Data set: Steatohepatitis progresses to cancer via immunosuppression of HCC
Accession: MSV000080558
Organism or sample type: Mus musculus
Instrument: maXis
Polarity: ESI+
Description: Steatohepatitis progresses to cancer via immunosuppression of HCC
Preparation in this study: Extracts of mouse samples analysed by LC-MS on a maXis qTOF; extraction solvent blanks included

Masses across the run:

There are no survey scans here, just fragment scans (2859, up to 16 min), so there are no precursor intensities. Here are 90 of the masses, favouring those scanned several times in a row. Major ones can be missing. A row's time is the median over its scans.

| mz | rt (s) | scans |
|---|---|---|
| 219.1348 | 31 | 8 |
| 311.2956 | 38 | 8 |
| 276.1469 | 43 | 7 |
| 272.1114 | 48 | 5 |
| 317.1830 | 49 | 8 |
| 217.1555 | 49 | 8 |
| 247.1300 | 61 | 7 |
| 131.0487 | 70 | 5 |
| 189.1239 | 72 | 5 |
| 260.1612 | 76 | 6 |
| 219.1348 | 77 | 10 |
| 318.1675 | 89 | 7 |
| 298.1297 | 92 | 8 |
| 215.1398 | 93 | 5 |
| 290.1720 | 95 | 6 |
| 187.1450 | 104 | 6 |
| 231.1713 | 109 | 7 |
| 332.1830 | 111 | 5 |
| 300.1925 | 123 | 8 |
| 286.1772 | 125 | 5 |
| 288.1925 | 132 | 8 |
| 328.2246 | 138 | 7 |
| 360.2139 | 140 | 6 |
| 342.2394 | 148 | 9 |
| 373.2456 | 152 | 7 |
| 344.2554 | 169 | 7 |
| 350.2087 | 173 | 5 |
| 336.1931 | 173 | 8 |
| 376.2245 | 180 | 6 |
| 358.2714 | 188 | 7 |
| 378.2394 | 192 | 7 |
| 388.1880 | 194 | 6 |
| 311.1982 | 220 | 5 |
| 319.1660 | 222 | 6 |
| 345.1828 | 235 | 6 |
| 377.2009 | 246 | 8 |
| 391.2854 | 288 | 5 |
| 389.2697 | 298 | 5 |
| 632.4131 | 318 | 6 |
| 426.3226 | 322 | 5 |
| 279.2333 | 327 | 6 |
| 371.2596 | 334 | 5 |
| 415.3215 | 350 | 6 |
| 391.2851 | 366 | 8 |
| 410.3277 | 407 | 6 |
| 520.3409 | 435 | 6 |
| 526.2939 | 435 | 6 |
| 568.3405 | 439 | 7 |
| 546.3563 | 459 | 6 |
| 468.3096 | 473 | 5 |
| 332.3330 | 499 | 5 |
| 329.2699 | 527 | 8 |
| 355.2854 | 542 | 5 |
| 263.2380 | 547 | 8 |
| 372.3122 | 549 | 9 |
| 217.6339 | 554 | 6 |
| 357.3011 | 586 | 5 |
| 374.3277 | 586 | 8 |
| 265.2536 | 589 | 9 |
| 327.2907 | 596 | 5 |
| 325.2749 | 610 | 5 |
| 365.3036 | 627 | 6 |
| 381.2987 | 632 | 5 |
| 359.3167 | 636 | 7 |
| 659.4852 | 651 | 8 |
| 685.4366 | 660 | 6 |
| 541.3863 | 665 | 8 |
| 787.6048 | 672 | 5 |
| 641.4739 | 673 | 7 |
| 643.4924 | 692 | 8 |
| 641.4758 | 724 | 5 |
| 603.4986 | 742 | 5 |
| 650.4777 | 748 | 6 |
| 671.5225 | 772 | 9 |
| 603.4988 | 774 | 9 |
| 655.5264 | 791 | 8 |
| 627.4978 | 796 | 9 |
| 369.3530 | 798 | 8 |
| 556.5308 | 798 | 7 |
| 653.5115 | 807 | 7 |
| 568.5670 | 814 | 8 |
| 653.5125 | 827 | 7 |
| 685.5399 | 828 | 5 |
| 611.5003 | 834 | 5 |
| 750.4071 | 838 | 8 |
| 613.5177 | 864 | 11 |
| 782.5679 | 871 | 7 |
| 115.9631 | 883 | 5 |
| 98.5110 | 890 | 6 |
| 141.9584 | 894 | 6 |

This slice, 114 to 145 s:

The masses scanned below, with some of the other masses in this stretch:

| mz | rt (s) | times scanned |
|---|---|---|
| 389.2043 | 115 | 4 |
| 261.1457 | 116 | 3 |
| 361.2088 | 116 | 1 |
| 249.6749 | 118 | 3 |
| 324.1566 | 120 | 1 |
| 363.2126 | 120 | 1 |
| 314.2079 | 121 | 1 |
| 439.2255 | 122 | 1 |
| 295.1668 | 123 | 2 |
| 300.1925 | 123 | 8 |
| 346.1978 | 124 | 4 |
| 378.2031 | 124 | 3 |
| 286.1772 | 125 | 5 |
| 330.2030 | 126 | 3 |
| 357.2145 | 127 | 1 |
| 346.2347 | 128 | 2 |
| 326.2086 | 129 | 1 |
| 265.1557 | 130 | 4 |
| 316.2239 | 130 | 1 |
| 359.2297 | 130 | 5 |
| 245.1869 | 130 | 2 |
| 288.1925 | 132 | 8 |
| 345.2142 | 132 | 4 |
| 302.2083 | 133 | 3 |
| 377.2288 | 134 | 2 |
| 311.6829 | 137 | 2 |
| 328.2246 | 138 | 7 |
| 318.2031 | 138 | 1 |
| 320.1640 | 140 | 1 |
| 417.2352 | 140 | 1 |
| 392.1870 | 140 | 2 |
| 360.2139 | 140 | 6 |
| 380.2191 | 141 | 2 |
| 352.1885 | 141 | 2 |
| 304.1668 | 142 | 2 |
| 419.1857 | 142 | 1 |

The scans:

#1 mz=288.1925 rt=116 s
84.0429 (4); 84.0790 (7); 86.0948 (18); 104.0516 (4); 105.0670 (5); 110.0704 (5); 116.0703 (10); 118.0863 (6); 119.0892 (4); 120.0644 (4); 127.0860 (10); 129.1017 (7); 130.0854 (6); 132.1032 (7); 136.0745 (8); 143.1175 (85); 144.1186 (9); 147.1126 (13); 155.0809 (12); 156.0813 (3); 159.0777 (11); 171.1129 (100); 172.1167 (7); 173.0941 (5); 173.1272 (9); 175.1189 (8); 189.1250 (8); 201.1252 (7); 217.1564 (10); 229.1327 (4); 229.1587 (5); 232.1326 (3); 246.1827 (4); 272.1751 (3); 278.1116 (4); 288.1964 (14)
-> Likely formula C13H25N3O4 ([M+H]+, ion C13H26N3O4+).
Peak formulas, by exact mass:
- 110.0704: C5H8N3+ loss of C8H18O4
- 116.0703: C5H10NO2+ loss of C8H16N2O2
- 118.0863: C5H12NO2+ loss of C8H14N2O2
- 120.0644: C4H10NO3+ loss of C9H16N2O
- 127.0860: C6H11N2O+ loss of C7H15NO3
- 129.1017: C6H13N2O+ loss of C7H13NO3
- 130.0854: C6H12NO2+ loss of C7H14N2O2
- 136.0745: C8H10NO+
- 143.1175: C7H15N2O+ loss of C6H11NO3
- 147.1126: C6H15N2O2+ loss of C7H11NO2
- 155.0809: C7H11N2O2+ loss of C6H15NO2
- 171.1129: C8H15N2O2+ loss of C5H11NO2
- 173.1272: C8H17N2O2+ loss of C5H9NO2
- 217.1564: C13H19N3+•
Ranked candidates for C13H25N3O4 [M+H]+:
- Gly-Leu-Val, CC(C)CC(NC(=O)CN)C(=O)NC(C(=O)O)C(C)C (6%)
- Gly-Ile-Val, CCC(C)C(NC(=O)CN)C(=O)NC(C(=O)O)C(C)C (4%)
- something else (90%)

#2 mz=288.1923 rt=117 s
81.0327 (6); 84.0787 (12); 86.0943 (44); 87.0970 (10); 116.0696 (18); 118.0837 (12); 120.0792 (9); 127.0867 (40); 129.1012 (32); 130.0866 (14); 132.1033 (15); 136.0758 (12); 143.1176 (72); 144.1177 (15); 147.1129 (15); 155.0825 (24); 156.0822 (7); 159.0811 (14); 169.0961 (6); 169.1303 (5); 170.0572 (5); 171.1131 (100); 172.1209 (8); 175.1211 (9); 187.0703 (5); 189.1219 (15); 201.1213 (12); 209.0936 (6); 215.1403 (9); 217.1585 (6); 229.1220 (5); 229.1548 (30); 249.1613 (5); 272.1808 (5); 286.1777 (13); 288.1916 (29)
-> Likely formula C13H25N3O4 ([M+H]+, ion C13H26N3O4+).
Peak formulas, by exact mass:
- 81.0327: C5H5O+
- 116.0696: C5H10NO2+ loss of C8H16N2O2
- 127.0867: C6H11N2O+ loss of C7H15NO3
- 129.1012: C6H13N2O+ loss of C7H13NO3
- 130.0866: C6H12NO2+ loss of C7H14N2O2
- 136.0758: C8H10NO+
- 143.1176: C7H15N2O+ loss of C6H11NO3
- 147.1129: C6H15N2O2+ loss of C7H11NO2
- 169.0961: C8H13N2O2+ loss of C5H13NO2
- 171.1131: C8H15N2O2+ loss of C5H11NO2
- 187.0703: C7H11N2O4+ loss of C6H15N
- 189.1219: C8H17N2O3+ loss of C5H9NO
- 229.1548: C11H21N2O3+ loss of C2H5NO
- 288.1916: C13H26N3O4+ (precursor)
Ranked candidates for C13H25N3O4 [M+H]+:
- Gly-Leu-Val, CC(C)CC(NC(=O)CN)C(=O)NC(C(=O)O)C(C)C (6%)
- Gly-Ile-Val, CCC(C)C(NC(=O)CN)C(=O)NC(C(=O)O)C(C)C (4%)
- something else (90%)

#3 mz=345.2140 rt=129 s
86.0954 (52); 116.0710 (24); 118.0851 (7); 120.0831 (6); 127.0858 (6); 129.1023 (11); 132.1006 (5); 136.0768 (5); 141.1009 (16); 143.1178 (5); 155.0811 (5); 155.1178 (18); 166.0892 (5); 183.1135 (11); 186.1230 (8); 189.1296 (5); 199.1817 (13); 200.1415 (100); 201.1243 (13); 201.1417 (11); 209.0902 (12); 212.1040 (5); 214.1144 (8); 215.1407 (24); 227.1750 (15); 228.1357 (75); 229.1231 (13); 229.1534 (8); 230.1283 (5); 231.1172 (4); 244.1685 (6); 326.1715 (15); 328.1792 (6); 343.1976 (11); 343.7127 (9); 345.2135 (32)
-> Likely formula C15H28N4O5 ([M+H]+, ion C15H29N4O5+).
Peak formulas, by exact mass:
- 86.0954: C5H12N+
- 116.0710: C5H10NO2+
- 118.0851: C5H12NO2+
- 127.0858: C6H11N2O+
- 129.1023: C6H13N2O+
- 141.1009: C7H13N2O+
- 143.1178: C7H15N2O+
- 155.0811: C7H11N2O2+ loss of C8H18N2O3
- 155.1178: C8H15N2O+ loss of C7H14N2O4
- 186.1230: C8H16N3O2+ loss of C7H13NO3
- 215.1407: C13H17N3+•
- 227.1750: C12H23N2O2+ loss of C3H6N2O3
- 229.1534: C11H21N2O3+ loss of C4H8N2O2
- 345.2135: C15H29N4O5+ (precursor)

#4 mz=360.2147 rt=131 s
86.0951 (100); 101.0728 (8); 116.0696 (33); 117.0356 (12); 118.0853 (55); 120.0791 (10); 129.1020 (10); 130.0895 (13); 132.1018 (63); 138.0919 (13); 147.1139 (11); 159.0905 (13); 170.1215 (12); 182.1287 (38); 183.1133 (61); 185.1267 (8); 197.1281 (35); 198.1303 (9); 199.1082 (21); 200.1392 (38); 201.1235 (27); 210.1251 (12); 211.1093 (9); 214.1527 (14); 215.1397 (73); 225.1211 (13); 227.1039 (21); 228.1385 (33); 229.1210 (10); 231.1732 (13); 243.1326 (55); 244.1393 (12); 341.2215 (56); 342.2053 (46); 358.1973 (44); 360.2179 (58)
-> Fragments with one fitting formula: 159.0905 C10H11N2+, 138.0919 C8H12NO+, 132.1018 C6H14NO2+, 129.1020 C6H13N2O+, 118.0853 C5H12NO2+, 116.0696 C5H10NO2+.

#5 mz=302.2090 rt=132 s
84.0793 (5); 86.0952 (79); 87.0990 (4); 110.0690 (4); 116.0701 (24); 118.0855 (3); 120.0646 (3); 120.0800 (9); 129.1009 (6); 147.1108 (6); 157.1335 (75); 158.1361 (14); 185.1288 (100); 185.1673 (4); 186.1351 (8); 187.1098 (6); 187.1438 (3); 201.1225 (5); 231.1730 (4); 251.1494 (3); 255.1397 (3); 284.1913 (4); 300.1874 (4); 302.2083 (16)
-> [M+H]+ of C14H27N3O4; a weak lead is Ala-Ile-Val, CCC(C)C(NC(=O)C(C)N)C(=O)NC(C(=O)O)C(C)C or something close to it.
Peak formulas, by exact mass:
- 116.0701: C5H10NO2+ loss of C9H18N2O2
- 120.0800: C8H10N+
- 157.1335: C8H17N2O+ loss of C6H11NO3
- 185.1288: C9H17N2O2+ loss of C5H11NO2
- 201.1225: C9H17N2O3+ loss of C5H11NO
- 302.2083: C14H28N3O4+ (precursor)

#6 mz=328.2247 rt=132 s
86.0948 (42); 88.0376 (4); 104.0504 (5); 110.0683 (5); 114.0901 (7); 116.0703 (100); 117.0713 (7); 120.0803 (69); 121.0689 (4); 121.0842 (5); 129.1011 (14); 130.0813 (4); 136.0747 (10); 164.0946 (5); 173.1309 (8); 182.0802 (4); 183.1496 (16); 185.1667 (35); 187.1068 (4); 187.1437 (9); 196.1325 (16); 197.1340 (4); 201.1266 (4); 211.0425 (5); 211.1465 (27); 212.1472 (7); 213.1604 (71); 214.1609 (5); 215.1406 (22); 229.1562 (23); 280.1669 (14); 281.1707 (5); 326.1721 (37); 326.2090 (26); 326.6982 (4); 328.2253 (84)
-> Fragments with one fitting formula: 120.0803 C8H10N+, 116.0703 C5H10NO2+. Commonly read as 120.0803 (phenylalanine immonium), though other structures fit.

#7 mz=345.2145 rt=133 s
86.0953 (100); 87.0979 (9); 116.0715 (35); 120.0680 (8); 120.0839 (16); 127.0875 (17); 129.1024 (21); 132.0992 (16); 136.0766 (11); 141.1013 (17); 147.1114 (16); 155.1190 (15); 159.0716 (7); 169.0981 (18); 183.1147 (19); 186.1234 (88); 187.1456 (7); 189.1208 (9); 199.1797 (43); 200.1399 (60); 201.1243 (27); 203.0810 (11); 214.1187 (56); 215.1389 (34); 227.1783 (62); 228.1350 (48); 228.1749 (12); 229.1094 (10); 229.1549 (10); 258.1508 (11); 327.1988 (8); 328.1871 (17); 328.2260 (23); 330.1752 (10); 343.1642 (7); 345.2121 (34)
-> Likely formula C15H28N4O5 ([M+H]+, ion C15H29N4O5+). This scan alone may not settle the call.
Peak formulas, by exact mass:
- 86.0953: C5H12N+
- 129.1024: C6H13N2O+
- 141.1013: C7H13N2O+
- 186.1234: C8H16N3O2+ loss of C7H13NO3
- 199.1797: C11H23N2O+ loss of C4H6N2O4
- 214.1187: C9H16N3O3+ loss of C6H13NO2
- 215.1389: C10H19N2O3+ loss of C5H10N2O2
- 229.1094: C14H15NO2+•
- 229.1549: C11H21N2O3+ loss of C4H8N2O2
- 328.1871: C15H26N3O5+ loss of NH3
- 345.2121: C15H29N4O5+ (precursor)

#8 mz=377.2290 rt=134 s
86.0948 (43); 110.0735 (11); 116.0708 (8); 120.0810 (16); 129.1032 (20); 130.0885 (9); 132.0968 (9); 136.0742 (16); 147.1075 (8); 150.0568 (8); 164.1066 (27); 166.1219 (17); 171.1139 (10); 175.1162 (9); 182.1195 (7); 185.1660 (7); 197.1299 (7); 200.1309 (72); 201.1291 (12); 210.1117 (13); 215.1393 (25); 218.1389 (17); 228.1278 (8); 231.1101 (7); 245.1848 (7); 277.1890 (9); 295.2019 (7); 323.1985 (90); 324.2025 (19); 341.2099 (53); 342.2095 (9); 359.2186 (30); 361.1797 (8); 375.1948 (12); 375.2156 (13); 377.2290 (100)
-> Tentative composition C17H33N2O7+. This scan alone may not settle the call.

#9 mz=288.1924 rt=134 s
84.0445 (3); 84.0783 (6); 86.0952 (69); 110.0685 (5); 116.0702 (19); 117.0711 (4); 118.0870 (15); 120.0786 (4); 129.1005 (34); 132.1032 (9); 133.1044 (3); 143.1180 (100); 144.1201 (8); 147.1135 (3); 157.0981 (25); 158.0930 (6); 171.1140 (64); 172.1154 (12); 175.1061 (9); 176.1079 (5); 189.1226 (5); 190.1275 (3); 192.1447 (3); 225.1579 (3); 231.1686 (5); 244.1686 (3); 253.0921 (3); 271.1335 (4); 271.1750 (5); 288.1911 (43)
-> Tentative composition C13H26N3O4+. This scan alone may not settle the call.

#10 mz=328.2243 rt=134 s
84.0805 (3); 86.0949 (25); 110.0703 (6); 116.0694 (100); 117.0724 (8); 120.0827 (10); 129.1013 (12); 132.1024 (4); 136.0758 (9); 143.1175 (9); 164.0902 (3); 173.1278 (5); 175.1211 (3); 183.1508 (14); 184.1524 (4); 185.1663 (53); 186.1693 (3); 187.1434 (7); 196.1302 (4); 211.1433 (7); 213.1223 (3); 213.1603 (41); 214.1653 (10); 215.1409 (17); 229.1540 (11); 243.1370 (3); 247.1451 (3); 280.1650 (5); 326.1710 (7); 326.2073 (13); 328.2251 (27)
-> Likely formula C16H29N3O4 ([M+H]+, ion C16H30N3O4+).
Peak formulas, by exact mass:
- 110.0703: C5H8N3+
- 116.0694: C5H10NO2+
- 129.1013: C6H13N2O+ loss of C10H17NO3
- 136.0758: C8H10NO+ loss of C8H20N2O3
- 143.1175: C7H15N2O+ loss of C9H15NO3
- 173.1278: C8H17N2O2+ loss of C8H13NO2
- 187.1434: C9H19N2O2+ loss of C7H11NO2
- 211.1433: C11H19N2O2+ loss of C5H11NO2
- 213.1603: C11H21N2O2+ loss of C5H9NO2
- 215.1409: C13H17N3+•
- 229.1540: C11H21N2O3+ loss of C5H9NO
- 280.1650: C14H22N3O3+
- 328.2251: C16H30N3O4+ (precursor)
Ranked candidates for C16H29N3O4 [M+H]+:
- Val-Leu-Pro, CC(C)CC(NC(=O)C(N)C(C)C)C(=O)N1CCCC1C(=O)O (4%)
- Leu-Val-Pro, CC(C)CC(N)C(=O)NC(C(=O)N1CCCC1C(=O)O)C(C)C (4%)
- Val-Ile-Pro, CCC(C)C(NC(=O)C(N)C(C)C)C(=O)N1CCCC1C(=O)O (3%)
- Ile-Val-Pro, CCC(C)C(N)C(=O)NC(C(=O)N1CCCC1C(=O)O)C(C)C (3%)
- something else (86%)

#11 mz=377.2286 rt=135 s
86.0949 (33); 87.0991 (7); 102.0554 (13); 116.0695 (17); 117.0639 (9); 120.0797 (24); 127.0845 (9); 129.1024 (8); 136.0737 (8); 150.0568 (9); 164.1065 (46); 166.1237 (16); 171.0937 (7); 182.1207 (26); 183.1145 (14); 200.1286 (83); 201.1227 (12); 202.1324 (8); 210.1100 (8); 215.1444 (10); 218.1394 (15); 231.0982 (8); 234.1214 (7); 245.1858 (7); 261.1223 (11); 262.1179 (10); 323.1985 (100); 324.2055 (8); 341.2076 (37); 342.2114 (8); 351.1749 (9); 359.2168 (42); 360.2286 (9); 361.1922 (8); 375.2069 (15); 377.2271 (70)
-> Likely formula C17H32N2O7 ([M+H]+, ion C17H33N2O7+). This scan alone may not settle the call.
Peak formulas, by exact mass:
- 102.0554: C4H8NO2+
- 116.0695: C5H10NO2+
- 120.0797: C8H10N+
- 129.1024: C6H13N2O+
- 164.1065: C10H14NO+
- 200.1286: C10H18NO3+ loss of C7H15NO4
- 201.1227: C9H17N2O3+ loss of C8H16O4
- 218.1394: C10H20NO4+ loss of C7H13NO3
- 231.0982: C9H15N2O5+ loss of C8H18O2
- 245.1858: C12H25N2O3+ loss of C5H8O4
- 261.1223: C14H17N2O3+
- 262.1179: C15H18O4+•
- 341.2076: C17H29N2O5+ loss of 2 H2O
- 359.2168: C17H31N2O6+ loss of H2O
- 377.2271: C17H33N2O7+ (precursor)

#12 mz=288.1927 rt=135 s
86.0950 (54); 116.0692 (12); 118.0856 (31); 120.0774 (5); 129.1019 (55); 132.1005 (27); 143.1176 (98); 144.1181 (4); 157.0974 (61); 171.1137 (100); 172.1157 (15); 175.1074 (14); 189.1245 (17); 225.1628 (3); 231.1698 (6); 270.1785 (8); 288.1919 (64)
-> Likely formula C13H25N3O4 ([M+H]+, ion C13H26N3O4+).
Peak formulas, by exact mass:
- 118.0856: C5H12NO2+ loss of C8H14N2O2
- 129.1019: C6H13N2O+ loss of C7H13NO3
- 143.1176: C7H15N2O+ loss of C6H11NO3
- 157.0974: C7H13N2O2+ loss of C6H13NO2
- 175.1074: C7H15N2O3+ loss of C6H11NO
- 189.1245: C11H15N3+•
- 231.1698: C11H23N2O3+ loss of C2H3NO
- 288.1919: C13H26N3O4+ (precursor)
Ranked candidates for C13H25N3O4 [M+H]+:
- Gly-Val-Leu, CC(C)CC(NC(=O)C(NC(=O)CN)C(C)C)C(=O)O (16%)
- Gly-Leu-Val, CC(C)CC(NC(=O)CN)C(=O)NC(C(=O)O)C(C)C (11%)
- Gly-Val-Ile, CCC(C)C(NC(=O)C(NC(=O)CN)C(C)C)C(=O)O (9%)
- Gly-Ile-Val, CCC(C)C(NC(=O)CN)C(=O)NC(C(=O)O)C(C)C (7%)
- something else (57%)

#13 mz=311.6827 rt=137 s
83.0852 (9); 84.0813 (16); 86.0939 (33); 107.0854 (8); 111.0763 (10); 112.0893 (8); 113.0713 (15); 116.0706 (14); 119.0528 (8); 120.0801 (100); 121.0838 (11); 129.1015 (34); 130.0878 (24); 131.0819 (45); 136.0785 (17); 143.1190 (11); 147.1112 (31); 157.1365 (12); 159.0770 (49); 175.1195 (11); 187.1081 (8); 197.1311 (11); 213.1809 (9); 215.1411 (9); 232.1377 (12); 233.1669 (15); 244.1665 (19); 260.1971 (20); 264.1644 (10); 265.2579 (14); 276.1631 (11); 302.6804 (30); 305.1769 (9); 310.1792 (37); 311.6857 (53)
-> Fragments with one fitting formula: 107.0854 C8H11+, 84.0813 C5H10N+, 83.0852 C6H11+. Commonly read as 84.0813 (lysine or pipecolate immonium), though other structures fit.

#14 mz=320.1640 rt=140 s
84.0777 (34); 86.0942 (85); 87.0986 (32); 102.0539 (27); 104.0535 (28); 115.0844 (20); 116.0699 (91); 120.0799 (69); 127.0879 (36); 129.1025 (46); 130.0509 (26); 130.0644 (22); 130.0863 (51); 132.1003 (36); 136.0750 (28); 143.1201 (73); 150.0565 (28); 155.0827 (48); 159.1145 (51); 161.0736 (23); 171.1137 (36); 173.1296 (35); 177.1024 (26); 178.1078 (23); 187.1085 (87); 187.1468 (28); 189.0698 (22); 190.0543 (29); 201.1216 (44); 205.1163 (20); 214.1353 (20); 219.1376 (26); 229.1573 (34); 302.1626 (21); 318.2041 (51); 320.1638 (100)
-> Tentative composition C13H26N3O4S+. This scan alone may not settle the call.

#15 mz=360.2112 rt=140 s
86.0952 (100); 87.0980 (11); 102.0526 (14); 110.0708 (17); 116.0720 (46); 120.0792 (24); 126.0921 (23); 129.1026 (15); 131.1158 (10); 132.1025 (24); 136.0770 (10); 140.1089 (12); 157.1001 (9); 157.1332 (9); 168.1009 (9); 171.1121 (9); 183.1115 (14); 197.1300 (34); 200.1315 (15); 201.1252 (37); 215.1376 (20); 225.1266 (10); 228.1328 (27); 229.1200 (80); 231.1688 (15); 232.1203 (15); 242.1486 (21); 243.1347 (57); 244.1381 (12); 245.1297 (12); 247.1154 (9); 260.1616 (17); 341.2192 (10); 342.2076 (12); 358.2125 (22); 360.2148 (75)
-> Mass differences fit C5H7NO3 to 231.1688. Fragments with one fitting formula: 157.1001 C12H13+, 132.1025 C6H14NO2+, 129.1026 C6H13N2O+, 110.0708 C5H8N3+. Commonly read as 110.0708 (histidine immonium), though other structures fit.

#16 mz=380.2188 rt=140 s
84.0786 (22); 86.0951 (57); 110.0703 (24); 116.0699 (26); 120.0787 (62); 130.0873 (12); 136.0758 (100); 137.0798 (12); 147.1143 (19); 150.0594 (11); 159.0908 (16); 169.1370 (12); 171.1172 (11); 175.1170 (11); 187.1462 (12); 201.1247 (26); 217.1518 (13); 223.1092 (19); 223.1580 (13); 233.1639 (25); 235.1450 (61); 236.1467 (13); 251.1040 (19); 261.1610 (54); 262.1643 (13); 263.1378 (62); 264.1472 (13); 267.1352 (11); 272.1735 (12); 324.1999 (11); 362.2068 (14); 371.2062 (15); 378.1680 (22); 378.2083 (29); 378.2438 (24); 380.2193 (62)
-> Likely formula C19H29N3O5 ([M+H]+, ion C19H30N3O5+).

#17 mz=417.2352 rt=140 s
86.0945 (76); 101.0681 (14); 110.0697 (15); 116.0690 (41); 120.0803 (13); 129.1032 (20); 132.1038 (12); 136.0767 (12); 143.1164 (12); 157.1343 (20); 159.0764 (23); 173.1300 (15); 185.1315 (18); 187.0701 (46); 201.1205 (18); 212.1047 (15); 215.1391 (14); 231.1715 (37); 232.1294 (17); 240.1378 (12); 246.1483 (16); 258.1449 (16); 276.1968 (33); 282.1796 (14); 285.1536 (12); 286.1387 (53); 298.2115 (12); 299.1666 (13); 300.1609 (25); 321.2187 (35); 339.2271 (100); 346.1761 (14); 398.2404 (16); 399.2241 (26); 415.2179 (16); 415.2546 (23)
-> Tentative composition C18H33N4O7+.

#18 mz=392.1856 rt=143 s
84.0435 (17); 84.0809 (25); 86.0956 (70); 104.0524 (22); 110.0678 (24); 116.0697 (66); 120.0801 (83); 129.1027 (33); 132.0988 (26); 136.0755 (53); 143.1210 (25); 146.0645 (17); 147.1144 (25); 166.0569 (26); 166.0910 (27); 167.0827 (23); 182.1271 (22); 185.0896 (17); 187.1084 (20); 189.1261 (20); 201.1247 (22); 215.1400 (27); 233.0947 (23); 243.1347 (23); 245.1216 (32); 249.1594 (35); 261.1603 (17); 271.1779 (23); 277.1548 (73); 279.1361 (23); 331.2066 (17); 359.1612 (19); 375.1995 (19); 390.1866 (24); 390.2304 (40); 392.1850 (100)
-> Fragments with one fitting formula: 136.0755 C8H10NO+, 129.1027 C6H13N2O+, 120.0801 C8H10N+, 116.0697 C5H10NO2+, 86.0956 C5H12N+, 84.0809 C5H10N+, 84.0435 C4H6NO+. Commonly read as 136.0755 (tyrosine immonium), 120.0801 (phenylalanine immonium), 86.0956 (leucine or isoleucine immonium), though other structures fit.

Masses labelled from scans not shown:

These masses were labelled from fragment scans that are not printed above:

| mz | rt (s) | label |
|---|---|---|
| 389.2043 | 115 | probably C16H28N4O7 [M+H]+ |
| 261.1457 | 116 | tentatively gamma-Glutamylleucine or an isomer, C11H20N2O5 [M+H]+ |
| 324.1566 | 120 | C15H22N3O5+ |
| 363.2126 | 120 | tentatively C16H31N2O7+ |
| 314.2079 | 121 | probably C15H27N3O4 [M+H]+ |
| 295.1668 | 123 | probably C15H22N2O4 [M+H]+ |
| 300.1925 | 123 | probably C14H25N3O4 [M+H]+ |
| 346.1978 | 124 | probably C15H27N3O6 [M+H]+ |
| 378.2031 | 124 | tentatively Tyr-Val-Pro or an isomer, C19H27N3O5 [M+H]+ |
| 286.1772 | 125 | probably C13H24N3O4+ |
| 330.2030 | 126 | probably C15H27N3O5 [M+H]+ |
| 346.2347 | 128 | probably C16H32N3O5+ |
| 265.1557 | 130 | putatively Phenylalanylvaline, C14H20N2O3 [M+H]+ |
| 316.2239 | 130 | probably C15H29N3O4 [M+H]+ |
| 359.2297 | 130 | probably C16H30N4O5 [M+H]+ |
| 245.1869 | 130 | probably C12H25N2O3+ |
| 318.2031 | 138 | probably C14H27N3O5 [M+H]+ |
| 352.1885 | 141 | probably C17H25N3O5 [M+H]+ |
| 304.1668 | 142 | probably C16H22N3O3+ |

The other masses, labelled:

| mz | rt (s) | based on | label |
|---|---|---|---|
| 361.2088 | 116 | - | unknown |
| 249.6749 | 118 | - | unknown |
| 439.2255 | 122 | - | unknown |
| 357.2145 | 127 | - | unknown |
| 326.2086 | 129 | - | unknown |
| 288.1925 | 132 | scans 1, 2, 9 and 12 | probably C13H25N3O4 [M+H]+ |
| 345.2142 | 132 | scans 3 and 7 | probably C15H28N4O5 [M+H]+ |
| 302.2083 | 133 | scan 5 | tentatively Ala-Ile-Val or an isomer, C14H27N3O4 [M+H]+ |
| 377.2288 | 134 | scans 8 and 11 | probably C17H32N2O7 [M+H]+ |
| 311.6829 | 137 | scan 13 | unknown |
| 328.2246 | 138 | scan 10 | probably C16H29N3O4 [M+H]+ |
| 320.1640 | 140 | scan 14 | tentatively C13H26N3O4S+ |
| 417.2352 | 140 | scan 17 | tentatively C18H33N4O7+ |
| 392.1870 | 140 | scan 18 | unknown |
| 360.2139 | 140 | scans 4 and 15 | unknown |
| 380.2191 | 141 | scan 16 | probably C19H29N3O5 [M+H]+ |
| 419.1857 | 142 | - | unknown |